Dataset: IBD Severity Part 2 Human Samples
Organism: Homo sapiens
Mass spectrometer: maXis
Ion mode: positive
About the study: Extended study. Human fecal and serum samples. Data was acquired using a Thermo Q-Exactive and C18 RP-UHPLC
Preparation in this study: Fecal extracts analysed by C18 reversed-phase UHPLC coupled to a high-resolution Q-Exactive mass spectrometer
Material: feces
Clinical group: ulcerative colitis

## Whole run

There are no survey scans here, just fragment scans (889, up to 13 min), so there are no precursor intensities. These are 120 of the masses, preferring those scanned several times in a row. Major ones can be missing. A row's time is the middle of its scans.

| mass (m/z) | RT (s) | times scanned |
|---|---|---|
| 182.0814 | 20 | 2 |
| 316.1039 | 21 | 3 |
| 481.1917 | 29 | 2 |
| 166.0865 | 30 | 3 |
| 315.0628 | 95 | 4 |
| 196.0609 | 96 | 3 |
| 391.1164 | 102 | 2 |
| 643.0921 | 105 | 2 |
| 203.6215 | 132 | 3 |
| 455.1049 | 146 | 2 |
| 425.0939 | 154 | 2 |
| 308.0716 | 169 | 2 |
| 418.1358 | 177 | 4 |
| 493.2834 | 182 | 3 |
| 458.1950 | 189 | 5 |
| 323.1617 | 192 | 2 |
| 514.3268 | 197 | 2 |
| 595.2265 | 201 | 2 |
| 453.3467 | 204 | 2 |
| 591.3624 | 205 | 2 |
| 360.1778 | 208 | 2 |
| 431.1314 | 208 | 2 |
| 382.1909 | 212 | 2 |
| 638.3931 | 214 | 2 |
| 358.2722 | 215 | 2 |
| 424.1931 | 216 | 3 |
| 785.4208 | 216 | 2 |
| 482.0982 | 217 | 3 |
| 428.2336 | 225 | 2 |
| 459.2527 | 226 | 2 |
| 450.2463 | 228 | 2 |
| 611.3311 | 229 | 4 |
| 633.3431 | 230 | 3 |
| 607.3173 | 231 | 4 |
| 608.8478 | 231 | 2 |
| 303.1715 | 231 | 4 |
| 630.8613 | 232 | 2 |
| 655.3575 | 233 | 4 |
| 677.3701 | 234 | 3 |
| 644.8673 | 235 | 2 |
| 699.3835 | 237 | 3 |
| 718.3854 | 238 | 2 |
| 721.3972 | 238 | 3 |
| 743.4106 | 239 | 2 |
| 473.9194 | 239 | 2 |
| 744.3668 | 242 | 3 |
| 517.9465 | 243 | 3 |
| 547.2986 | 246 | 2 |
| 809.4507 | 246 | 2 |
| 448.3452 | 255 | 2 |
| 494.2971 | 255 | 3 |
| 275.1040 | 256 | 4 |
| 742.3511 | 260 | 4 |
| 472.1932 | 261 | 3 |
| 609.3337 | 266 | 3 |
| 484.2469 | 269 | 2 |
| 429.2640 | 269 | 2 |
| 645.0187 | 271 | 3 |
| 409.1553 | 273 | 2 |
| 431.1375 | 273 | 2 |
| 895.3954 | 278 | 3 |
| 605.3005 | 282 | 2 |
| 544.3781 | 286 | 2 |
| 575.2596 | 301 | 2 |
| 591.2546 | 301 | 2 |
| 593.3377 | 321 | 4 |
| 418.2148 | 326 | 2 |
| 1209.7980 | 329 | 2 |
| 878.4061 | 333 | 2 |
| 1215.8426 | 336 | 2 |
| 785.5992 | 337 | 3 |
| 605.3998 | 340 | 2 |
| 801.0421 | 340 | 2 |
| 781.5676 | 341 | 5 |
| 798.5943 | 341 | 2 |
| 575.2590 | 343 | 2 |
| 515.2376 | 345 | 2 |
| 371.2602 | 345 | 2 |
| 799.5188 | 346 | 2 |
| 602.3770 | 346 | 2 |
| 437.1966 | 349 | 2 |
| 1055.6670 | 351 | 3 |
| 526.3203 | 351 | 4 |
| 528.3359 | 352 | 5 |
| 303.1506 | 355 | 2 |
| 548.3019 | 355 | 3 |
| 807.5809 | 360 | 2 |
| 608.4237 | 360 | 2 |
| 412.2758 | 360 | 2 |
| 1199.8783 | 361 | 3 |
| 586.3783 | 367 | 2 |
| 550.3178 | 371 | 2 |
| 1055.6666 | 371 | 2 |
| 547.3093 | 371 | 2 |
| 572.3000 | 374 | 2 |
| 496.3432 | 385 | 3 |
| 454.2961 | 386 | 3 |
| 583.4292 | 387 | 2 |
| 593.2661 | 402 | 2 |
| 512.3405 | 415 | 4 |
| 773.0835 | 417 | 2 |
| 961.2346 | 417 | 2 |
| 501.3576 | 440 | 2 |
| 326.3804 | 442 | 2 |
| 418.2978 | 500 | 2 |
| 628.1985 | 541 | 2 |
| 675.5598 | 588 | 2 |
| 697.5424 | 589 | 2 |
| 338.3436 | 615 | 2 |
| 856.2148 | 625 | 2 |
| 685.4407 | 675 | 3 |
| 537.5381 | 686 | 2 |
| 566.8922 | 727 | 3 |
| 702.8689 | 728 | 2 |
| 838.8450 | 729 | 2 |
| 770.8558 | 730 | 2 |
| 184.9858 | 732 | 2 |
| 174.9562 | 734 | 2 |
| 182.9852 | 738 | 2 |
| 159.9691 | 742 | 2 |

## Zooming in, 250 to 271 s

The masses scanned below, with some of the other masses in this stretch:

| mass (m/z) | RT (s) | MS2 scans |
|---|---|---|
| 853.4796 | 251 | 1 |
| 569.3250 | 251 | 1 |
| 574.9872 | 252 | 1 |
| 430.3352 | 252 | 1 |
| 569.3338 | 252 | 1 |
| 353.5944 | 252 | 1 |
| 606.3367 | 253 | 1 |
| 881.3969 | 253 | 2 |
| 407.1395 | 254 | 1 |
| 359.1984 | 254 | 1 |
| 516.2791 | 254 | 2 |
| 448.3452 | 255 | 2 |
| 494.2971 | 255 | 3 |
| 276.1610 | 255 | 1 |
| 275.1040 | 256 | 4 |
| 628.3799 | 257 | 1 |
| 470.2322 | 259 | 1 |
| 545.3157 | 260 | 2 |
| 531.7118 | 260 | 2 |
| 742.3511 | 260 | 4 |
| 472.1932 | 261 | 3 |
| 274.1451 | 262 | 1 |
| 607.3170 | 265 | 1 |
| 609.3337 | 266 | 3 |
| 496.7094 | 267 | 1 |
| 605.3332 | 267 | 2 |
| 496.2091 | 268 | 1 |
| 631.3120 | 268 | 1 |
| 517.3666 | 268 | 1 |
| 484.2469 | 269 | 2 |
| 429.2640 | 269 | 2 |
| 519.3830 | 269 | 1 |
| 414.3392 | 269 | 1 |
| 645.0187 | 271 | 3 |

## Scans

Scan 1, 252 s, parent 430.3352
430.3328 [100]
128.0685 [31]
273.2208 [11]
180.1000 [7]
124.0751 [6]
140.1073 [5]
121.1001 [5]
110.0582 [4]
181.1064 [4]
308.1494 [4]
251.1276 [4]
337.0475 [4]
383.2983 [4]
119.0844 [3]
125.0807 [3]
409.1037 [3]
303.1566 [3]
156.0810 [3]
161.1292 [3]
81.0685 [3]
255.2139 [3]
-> Fragments with one fitting formula: 125.0807 C5H9N4+, 121.1001 C9H13+, 119.0844 C9H11+. Formula: undetermined. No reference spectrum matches.

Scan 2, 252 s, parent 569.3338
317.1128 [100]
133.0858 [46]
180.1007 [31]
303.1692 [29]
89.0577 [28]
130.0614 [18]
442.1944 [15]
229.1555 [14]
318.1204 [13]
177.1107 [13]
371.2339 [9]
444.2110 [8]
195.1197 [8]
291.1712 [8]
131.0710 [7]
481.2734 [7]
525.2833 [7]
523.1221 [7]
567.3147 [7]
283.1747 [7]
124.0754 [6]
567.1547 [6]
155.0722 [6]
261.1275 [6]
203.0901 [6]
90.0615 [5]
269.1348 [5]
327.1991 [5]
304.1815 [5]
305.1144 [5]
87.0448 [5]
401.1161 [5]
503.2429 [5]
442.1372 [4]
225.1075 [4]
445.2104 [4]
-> Fragments with one fitting formula: 133.0858 C6H13O3+, 124.0754 C7H10NO+. Formula: undetermined. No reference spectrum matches.

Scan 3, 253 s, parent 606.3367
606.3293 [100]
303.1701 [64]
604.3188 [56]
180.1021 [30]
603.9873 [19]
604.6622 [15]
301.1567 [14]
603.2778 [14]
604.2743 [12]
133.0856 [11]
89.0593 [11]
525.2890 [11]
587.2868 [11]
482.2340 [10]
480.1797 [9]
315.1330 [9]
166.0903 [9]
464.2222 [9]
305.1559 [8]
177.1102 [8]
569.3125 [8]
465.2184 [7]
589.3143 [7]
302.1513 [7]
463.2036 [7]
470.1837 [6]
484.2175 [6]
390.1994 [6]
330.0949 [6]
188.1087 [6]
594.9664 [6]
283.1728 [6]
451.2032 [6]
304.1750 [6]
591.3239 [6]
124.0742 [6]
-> Fragments with one fitting formula: 133.0856 C6H13O3+, 89.0593 C4H9O2+. Formula: undetermined. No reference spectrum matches.

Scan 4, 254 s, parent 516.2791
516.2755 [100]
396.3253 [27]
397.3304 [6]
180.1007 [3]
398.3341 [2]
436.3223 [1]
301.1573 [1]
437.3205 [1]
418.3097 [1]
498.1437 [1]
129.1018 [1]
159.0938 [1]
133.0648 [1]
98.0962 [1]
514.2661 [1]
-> Best ion formula, uncertain: C27H43NNaO5S+. This ion alone may not settle the call.

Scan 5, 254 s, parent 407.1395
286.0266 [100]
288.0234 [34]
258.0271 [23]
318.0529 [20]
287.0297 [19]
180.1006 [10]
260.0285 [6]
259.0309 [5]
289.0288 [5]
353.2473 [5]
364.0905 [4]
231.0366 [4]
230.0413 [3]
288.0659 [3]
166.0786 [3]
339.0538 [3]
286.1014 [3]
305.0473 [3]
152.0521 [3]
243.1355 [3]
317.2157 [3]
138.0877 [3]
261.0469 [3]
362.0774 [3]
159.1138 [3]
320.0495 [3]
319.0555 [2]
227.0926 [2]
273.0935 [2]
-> Likely Amlodipine metabolite M9, CCOC(=O)c1c(COCCN)nc(C)c(C(=O)OC)c1-c1ccccc1Cl (C20H23ClN2O5, [M+H]+). Much of the strong signal is not assigned to this ion.

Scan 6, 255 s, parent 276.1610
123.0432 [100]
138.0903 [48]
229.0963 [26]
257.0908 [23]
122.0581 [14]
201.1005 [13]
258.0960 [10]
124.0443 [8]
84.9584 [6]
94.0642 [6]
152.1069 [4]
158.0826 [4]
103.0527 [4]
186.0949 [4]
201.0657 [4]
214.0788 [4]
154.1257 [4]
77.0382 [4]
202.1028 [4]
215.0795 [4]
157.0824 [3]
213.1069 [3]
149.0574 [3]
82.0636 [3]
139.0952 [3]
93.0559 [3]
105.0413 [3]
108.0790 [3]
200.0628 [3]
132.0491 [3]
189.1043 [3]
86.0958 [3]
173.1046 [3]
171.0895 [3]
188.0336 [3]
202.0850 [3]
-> Likely formula C16H21NO3 ([M+H]+, ion C16H22NO3+). This scan alone may not settle the call.
Fragment ions:
- 94.0642 = C6H8N+ (loss of C10H14O3)
- 103.0527 = C8H7+ (loss of C8H15NO3)
- 123.0432 = C7H7O2+ (loss of C9H15NO)
- 138.0903 = C8H12NO+ (loss of C8H10O2)
- 152.1069 = C9H14NO+ (loss of C7H8O2)
Chance of each structure for C16H21NO3 [M+H]+:
- O=C(C=CCCc1ccc(O)c(O)c1)N1CCCCC1 (in silico): 0.16
- none of these: 0.84

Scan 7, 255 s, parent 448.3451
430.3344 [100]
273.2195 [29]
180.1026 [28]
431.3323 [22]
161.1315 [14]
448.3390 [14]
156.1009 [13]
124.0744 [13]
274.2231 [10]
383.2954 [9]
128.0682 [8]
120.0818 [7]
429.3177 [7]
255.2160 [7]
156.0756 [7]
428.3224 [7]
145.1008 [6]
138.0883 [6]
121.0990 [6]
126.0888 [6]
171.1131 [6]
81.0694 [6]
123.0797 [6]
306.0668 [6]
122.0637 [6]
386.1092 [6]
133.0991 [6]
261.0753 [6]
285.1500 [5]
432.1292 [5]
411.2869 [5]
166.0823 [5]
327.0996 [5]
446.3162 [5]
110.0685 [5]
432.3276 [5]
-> Composition C27H46NO4+; not identified further. This scan alone may not settle the call.

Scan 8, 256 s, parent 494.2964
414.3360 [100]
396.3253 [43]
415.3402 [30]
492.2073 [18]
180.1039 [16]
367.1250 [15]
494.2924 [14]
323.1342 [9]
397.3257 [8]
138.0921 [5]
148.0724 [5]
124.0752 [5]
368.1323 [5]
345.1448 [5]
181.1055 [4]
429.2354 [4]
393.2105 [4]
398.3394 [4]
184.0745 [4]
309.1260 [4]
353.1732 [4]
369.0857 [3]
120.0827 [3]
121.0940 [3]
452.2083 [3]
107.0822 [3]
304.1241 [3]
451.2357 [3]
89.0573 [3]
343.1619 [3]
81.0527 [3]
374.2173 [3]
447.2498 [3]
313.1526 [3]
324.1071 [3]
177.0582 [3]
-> Best ion formula, uncertain: C27H44NO5S+.
Fragment ions:
- 124.0752 = C7H10NO+
- 180.1039 = C7H18NO2S+
- 396.3253 = C27H42NO+ (loss of H2O4S)
- 414.3360 = C27H44NO2+ (loss of SO3)
- 494.2924 = precursor

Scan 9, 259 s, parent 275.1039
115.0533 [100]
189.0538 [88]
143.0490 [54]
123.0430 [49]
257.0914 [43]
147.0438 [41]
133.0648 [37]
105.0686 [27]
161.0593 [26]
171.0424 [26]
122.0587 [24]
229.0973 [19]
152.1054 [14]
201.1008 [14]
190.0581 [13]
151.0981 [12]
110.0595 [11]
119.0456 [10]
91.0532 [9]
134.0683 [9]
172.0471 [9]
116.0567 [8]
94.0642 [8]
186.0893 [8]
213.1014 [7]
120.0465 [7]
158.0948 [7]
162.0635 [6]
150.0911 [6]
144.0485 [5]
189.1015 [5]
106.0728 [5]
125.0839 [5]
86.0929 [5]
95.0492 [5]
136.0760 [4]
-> Likely formula C14H14N2O4 ([M+H]+, ion C14H15N2O4+). This scan alone may not settle the call.
Fragment ions:
- 91.0532 = C7H7+ (loss of C7H8N2O4)
- 94.0642 = C6H8N+ (loss of C8H7NO4)
- 95.0492 = C6H7O+ (loss of C8H8N2O3)
- 105.0686 = C8H9+ (loss of C6H6N2O4)
- 110.0595 = C6H8NO+ (loss of C8H7NO3)
- 115.0533 = C9H7+ (loss of C5H8N2O4)
- 122.0587 = C7H8NO+ (loss of C7H7NO3)
- 123.0430 = C7H7O2+ (loss of C7H8N2O2)
- 133.0648 = C9H9O+ (loss of C5H6N2O3)
- 136.0760 = C8H10NO+ (loss of C6H5NO3)
- 143.0490 = C10H7O+ (loss of C4H8N2O3)
- 147.0438 = C9H7O2+ (loss of C5H8N2O2)
- 150.0911 = C9H12NO+ (loss of C5H3NO3)
- 158.0948 = C11H12N+ (loss of C3H3NO4)
- 161.0593 = C10H9O2+ (loss of C4H6N2O2)
- 171.0424 = C11H7O2+ (loss of C3H8N2O2)
- 186.0893 = C12H12NO+ (loss of C2H3NO3)
- 189.0538 = C11H9O3+ (loss of C3H6N2O)
- 189.1015 = C11H13N2O+ (loss of C3H2O3)
- 201.1008 = C12H13N2O+ (loss of C2H2O3)
- 213.1014 = C13H13N2O+ (loss of CH2O3)
- 229.0973 = C13H13N2O2+ (loss of CH2O2)
- 257.0914 = C14H13N2O3+ (loss of H2O)

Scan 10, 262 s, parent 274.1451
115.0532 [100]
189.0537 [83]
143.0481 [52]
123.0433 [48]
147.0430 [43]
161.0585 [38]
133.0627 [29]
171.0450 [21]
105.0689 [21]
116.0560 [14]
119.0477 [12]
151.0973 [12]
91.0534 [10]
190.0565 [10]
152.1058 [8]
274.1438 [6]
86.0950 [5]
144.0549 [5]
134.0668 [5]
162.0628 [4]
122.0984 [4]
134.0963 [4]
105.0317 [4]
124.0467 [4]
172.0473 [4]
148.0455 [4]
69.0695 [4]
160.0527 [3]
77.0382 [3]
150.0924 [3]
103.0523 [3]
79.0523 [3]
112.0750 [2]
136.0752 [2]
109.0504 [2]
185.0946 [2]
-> Tentatively O=C(C=CC=Cc1ccc(O)c(O)c1)N1CCCCC1 (C16H19NO3, [M+H]+).
Fragment ions:
- 86.0950 = C5H12N+ (loss of C11H8O3)
- 91.0534 = C7H7+ (loss of C9H13NO3)
- 105.0317 = C7H5O+ (loss of C9H15NO2)
- 105.0689 = C8H9+ (loss of C8H11NO3)
- 115.0532 = C9H7+ (loss of C7H13NO3)
- 119.0477 = C8H7O+ (loss of C8H13NO2)
- 123.0433 = C7H7O2+ (loss of C9H13NO)
- 134.0963 = C9H12N+ (loss of C7H8O3)
- 143.0481 = C10H7O+ (loss of C6H13NO2)
- 147.0430 = C9H7O2+ (loss of C7H13NO)
- 151.0973 = C9H13NO+•
- 152.1058 = C9H14NO+ (loss of C7H6O2)
- 161.0585 = C10H9O2+ (loss of C6H11NO)
- 189.0537 = C11H9O3+ (loss of C5H11N)
- 274.1438 = precursor
Chance of each structure for C16H19NO3 [M+H]+:
- O=C(C=CC=Cc1ccc(O)c(O)c1)N1CCCCC1: 0.64
- O=C(C=CC=Cc1cccc(O)c1O)N1CCCCC1 (in silico): 0.03
- none of these: 0.33

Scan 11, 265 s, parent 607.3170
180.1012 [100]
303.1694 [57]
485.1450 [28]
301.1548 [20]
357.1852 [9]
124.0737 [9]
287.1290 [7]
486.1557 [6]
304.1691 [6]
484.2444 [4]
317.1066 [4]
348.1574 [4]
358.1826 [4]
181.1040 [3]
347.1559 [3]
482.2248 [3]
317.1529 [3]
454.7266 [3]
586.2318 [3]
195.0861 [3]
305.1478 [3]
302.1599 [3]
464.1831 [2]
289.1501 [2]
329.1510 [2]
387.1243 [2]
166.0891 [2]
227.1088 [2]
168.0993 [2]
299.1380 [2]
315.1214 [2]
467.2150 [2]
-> Likely formula C33H42N4O7 ([M+H]+, ion C33H43N4O7+). Class: Tetrapyrroles and derivatives.
Fragment ions:
- 180.1012 = C10H14NO2+
- 303.1694 = C17H23N2O3+
- 304.1691 = C21H22NO+
- 357.1852 = C25H25O2+

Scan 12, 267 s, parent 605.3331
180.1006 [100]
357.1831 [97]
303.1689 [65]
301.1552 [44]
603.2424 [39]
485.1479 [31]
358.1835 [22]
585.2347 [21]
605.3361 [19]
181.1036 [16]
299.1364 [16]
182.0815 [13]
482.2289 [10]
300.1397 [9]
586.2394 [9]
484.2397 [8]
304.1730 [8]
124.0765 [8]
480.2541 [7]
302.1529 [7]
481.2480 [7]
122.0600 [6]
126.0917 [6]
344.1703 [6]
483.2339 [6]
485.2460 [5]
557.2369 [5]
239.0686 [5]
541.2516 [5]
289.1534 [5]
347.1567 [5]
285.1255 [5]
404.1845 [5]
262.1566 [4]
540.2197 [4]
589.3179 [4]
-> Best ion formula, uncertain: C34H45N4O6+. Class: Tetrapyrroles and derivatives. This scan alone may not settle the call.
Fragment ions:
- 122.0600 = C7H8NO+
- 126.0917 = C7H12NO+
- 180.1006 = C10H14NO2+
- 182.0815 = C12H10N2+•
- 239.0686 = C15H11O3+
- 262.1566 = C19H20N+
- 285.1255 = C21H17O+
- 289.1534 = C16H21N2O3+
- 299.1364 = C17H19N2O3+
- 302.1529 = C21H20NO+
- 303.1689 = C17H23N2O3+
- 347.1567 = C18H23N2O5+
- 357.1831 = C25H25O2+
- 358.1835 = C15H26N4O6+•
- 404.1845 = C25H26NO4+
- 481.2480 = C31H33N2O3+
- 484.2397 = C26H34N3O6+ (loss of C8H11N)
- 605.3361 = precursor

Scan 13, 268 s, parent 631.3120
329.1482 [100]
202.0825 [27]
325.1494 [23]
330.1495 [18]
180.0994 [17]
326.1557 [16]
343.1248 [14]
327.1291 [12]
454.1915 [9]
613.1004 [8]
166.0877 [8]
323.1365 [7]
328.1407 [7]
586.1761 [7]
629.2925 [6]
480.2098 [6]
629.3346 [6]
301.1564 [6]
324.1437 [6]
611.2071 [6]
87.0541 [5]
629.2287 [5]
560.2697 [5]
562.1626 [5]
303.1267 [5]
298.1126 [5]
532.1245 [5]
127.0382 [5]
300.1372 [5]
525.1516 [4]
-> Likely formula C33H44N4O7 ([M+Na]+, ion C33H44N4NaO7+). Class: Tetrapyrroles and derivatives. This ion alone may not settle the call.
Fragment ions:
- 87.0541 = C3H7N2O+
- 127.0382 = C6H7O3+
- 202.0825 = C10H13NNaO2+
- 298.1126 = C14H17N3NaO3+
- 300.1372 = C21H18NO+

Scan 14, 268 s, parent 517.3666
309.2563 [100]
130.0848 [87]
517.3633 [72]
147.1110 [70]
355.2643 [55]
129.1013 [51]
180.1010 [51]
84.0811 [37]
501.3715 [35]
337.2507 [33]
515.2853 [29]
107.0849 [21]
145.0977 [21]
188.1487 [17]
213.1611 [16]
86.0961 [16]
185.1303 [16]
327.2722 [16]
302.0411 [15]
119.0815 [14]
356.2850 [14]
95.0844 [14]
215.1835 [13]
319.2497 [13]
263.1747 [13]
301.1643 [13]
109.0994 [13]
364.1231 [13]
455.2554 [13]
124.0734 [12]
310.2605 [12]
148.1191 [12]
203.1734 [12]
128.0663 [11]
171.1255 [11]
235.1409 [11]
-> Best ion formula, uncertain: C30H49N2O5+.
Fragment ions:
- 84.0811 = C5H10N+
- 86.0961 = C5H12N+
- 95.0844 = C7H11+
- 107.0849 = C8H11+
- 109.0994 = C8H13+
- 119.0815 = C4H11N2O2+
- 129.1013 = C6H13N2O+
- 130.0848 = C6H12NO2+
- 147.1110 = C6H15N2O2+
- 180.1010 = C10H14NO2+
- 185.1303 = C14H17+
- 203.1734 = C10H23N2O2+
- 213.1611 = C16H21+
- 263.1747 = C15H23N2O2+
- 301.1643 = C18H23NO3+•
- 309.2563 = C23H33+
- 319.2497 = C20H33NO2+•
- 337.2507 = C24H33O+ (loss of C6H16N2O4)
- 517.3633 = precursor

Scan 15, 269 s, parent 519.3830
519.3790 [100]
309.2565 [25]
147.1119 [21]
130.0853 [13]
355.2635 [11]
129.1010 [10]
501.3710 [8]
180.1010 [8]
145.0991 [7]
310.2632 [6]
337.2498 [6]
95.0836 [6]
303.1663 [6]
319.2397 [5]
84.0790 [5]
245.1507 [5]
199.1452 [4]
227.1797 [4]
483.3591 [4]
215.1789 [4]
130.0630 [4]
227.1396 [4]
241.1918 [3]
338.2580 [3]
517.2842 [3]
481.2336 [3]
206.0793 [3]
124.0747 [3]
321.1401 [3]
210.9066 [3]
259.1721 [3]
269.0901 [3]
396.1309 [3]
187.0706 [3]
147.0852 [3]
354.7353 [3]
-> Best ion formula, uncertain: C30H51N2O5+. Class: Steroids and steroid derivatives.
Fragment ions:
- 124.0747 = C7H10NO+
- 129.1010 = C6H13N2O+
- 130.0853 = C6H12NO2+
- 147.1119 = C6H15N2O2+
- 180.1010 = C10H14NO2+
- 187.0706 = C7H11N2O4+
- 206.0793 = C11H12NO3+
- 215.1789 = C16H23+
- 245.1507 = C16H21O2+
- 309.2565 = C23H33+
- 310.2632 = C23H34+•
- 338.2580 = C24H34O+•
- 355.2635 = C24H35O2+ (loss of C6H16N2O3)
- 519.3790 = precursor
Chance of each structure:
- CC(CCC(=O)NC(CCCCN)C(=O)O)C12CCC3C4C(O)CC5CC(O)CCC5(C)C4CCC31C2 as [M+H]+: 0.09
- Lys-bMCA, CC(CCC(=O)NC(CCCCN)C(=O)O)C1CCC2C3C(O)C(O)C4CC(O)CCC4(C)C3CCC12C as [M+H-H2O]+ (in silico): 0.05
- none of these: 0.86

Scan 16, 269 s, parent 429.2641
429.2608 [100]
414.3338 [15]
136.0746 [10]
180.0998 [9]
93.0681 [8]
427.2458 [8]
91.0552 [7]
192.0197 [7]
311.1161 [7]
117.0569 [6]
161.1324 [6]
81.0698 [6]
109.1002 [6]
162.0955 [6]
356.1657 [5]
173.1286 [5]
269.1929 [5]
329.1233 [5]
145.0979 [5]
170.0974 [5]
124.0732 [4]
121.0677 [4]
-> Best ion formula, uncertain: C24H38NaO5+. This scan alone may not settle the call.

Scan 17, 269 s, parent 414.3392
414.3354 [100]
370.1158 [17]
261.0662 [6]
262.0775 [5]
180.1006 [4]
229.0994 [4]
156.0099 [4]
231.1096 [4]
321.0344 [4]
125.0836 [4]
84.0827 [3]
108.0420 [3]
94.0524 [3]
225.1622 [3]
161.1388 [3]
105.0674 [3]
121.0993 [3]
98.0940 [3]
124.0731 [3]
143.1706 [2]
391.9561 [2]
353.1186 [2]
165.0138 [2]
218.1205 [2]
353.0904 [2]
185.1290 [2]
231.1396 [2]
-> Best ion formula, uncertain: C27H44NO2+.

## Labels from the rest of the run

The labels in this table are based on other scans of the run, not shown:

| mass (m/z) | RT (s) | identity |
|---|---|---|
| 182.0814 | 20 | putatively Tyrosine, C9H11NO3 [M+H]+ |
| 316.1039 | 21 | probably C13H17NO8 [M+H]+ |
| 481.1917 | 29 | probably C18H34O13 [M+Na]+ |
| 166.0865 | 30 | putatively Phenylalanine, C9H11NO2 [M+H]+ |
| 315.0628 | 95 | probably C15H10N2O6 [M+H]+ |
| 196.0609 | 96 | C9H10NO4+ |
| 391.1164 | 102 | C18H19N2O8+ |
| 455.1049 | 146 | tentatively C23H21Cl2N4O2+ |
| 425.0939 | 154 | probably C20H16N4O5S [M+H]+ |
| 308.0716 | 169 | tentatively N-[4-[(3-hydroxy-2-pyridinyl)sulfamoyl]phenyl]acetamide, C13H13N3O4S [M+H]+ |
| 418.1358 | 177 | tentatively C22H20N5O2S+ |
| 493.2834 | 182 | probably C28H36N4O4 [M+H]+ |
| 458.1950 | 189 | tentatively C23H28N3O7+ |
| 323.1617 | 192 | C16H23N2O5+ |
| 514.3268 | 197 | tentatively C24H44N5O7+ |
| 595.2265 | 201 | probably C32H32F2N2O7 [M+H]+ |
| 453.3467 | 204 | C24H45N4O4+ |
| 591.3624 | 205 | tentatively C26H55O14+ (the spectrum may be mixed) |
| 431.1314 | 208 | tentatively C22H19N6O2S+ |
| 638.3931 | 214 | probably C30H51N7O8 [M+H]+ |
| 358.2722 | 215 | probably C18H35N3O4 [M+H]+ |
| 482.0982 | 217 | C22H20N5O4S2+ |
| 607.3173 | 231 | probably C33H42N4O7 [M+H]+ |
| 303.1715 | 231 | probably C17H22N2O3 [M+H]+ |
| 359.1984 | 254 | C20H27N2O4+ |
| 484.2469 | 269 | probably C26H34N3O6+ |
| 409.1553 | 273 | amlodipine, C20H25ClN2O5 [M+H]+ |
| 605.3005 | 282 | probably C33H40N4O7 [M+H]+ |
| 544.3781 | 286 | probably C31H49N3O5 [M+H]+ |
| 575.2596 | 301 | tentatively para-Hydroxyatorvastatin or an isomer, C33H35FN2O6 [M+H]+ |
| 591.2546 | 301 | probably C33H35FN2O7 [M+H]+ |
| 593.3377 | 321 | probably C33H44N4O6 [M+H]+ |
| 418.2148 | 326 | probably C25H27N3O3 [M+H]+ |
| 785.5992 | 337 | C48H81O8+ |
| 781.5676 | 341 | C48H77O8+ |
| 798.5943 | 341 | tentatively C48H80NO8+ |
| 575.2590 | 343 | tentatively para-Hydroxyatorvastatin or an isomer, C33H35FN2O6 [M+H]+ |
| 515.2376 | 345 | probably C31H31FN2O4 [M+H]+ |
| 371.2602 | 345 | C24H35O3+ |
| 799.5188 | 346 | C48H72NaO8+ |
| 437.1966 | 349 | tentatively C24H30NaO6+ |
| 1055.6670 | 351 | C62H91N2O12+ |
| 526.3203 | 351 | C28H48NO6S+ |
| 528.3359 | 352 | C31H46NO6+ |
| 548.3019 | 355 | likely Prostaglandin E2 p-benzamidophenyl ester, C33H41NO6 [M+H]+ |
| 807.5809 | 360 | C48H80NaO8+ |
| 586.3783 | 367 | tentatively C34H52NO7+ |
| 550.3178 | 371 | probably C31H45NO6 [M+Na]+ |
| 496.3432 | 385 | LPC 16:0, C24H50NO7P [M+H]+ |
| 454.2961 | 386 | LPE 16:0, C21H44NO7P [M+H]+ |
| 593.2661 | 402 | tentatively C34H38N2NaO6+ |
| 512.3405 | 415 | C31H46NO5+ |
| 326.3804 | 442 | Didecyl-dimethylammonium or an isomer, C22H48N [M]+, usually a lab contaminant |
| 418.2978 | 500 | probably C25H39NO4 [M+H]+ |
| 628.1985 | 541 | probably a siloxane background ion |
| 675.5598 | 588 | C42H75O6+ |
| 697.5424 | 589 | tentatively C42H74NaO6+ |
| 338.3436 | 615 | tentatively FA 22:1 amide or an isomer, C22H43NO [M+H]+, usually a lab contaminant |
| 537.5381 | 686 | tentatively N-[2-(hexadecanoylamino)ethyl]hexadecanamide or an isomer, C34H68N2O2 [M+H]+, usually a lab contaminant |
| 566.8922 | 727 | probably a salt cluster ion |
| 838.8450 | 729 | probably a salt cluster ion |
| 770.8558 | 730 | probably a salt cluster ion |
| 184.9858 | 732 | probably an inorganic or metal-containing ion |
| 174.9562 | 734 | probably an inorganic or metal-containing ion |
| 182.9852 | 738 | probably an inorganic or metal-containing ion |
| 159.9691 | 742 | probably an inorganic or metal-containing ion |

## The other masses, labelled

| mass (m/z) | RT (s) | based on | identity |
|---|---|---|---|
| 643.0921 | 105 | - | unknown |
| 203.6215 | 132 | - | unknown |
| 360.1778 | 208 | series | likely an ethoxylated polymer, in a series with steps of C2H4O |
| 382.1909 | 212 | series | likely an ethoxylated polymer, in a series with steps of C2H4O |
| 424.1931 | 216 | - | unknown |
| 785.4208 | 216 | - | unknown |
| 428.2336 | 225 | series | likely an ethoxylated polymer, in a series with steps of C2H4O |
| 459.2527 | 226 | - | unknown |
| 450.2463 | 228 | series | likely an ethoxylated polymer, in a series with steps of C2H4O |
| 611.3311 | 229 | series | likely an ethoxylated polymer, in a series with steps of C2H4O |
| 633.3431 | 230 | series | likely an ethoxylated polymer, in a series with steps of C2H4O |
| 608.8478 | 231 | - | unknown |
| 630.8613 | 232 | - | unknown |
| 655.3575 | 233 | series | likely an ethoxylated polymer, in a series with steps of C2H4O |
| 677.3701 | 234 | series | likely an ethoxylated polymer, in a series with steps of C2H4O |
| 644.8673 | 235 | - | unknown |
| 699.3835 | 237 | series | likely an ethoxylated polymer, in a series with steps of C2H4O |
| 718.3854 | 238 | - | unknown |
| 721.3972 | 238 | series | likely an ethoxylated polymer, in a series with steps of C2H4O |
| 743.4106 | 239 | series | likely an ethoxylated polymer, in a series with steps of C2H4O |
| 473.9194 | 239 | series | likely an ethoxylated polymer, in a series with steps of C2H4O |
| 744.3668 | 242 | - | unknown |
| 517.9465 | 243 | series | likely an ethoxylated polymer, in a series with steps of C2H4O |
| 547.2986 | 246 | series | likely an ethoxylated polymer, in a series with steps of C2H4O |
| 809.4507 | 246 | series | likely an ethoxylated polymer, in a series with steps of C2H4O |
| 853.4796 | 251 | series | likely an ethoxylated polymer, in a series with steps of C2H4O |
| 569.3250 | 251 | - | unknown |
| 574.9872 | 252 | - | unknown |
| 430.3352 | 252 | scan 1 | unknown |
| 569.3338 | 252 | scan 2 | unknown |
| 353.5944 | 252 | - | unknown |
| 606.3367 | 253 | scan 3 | unknown |
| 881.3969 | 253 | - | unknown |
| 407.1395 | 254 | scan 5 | likely Amlodipine metabolite M9, C20H23ClN2O5 [M+H]+ (the spectrum may be mixed) |
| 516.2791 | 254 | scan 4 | tentatively C27H43NNaO5S+ |
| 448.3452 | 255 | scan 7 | probably C27H46NO4+ |
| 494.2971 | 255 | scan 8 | tentatively C27H44NO5S+ |
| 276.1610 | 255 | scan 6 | probably C16H21NO3 [M+H]+ |
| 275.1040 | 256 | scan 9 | probably C14H14N2O4 [M+H]+ |
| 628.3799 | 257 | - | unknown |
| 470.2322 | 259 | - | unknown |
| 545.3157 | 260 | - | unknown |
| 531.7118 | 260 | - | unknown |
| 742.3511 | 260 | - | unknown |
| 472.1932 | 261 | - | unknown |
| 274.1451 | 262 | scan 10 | tentatively O=C(C=CC=Cc1ccc(O)c(O)c1)N1CCCCC1, C16H19NO3 [M+H]+ |
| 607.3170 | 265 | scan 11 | probably C33H42N4O7 [M+H]+ |
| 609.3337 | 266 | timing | probably [M+H]+ of the molecule that gives 631.3120 (C33H44N4O7) |
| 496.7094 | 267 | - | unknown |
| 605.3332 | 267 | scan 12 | tentatively C34H45N4O6+ |
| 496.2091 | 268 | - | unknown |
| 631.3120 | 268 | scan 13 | probably C33H44N4O7 [M+Na]+ |
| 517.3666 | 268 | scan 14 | tentatively C30H49N2O5+ |
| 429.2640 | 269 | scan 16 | tentatively C24H38NaO5+ |
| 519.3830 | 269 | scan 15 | tentatively C30H51N2O5+ |
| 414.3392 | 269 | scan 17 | tentatively C27H44NO2+ |
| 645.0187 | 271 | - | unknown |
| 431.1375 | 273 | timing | probably [M+Na]+ of the molecule that gives 409.1553 (amlodipine) |
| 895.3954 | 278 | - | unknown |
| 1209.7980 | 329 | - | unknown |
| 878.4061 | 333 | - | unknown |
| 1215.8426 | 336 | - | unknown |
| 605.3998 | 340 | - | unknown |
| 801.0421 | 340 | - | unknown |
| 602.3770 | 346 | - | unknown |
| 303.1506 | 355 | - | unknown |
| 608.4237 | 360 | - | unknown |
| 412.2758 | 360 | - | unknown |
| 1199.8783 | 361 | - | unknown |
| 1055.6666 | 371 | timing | probably [2M+H]+ of the molecule that gives 550.3178 (C31H45NO6) |
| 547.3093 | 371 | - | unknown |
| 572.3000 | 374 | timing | probably [M+2Na-H]+ of the molecule that gives 550.3178 (C31H45NO6) |
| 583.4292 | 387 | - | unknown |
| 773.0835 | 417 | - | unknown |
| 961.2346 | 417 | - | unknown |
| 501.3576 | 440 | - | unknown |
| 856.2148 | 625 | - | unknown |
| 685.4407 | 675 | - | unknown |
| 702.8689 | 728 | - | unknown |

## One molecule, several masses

- At 268 s, 2 masses probably come from one molecule, C33H44N4O7: 631.3120 [M+Na]+ and 609.3337 [M+H]+.
- At 273 s, 2 masses probably come from one molecule, amlodipine (C20H25ClN2O5): 409.1553 [M+H]+ and 431.1375 [M+Na]+.
- At 371 s, 3 masses probably come from one molecule, C31H45NO6: 550.3178 [M+Na]+, 572.3000 [M+2Na-H]+ and 1055.6666 [2M+H]+.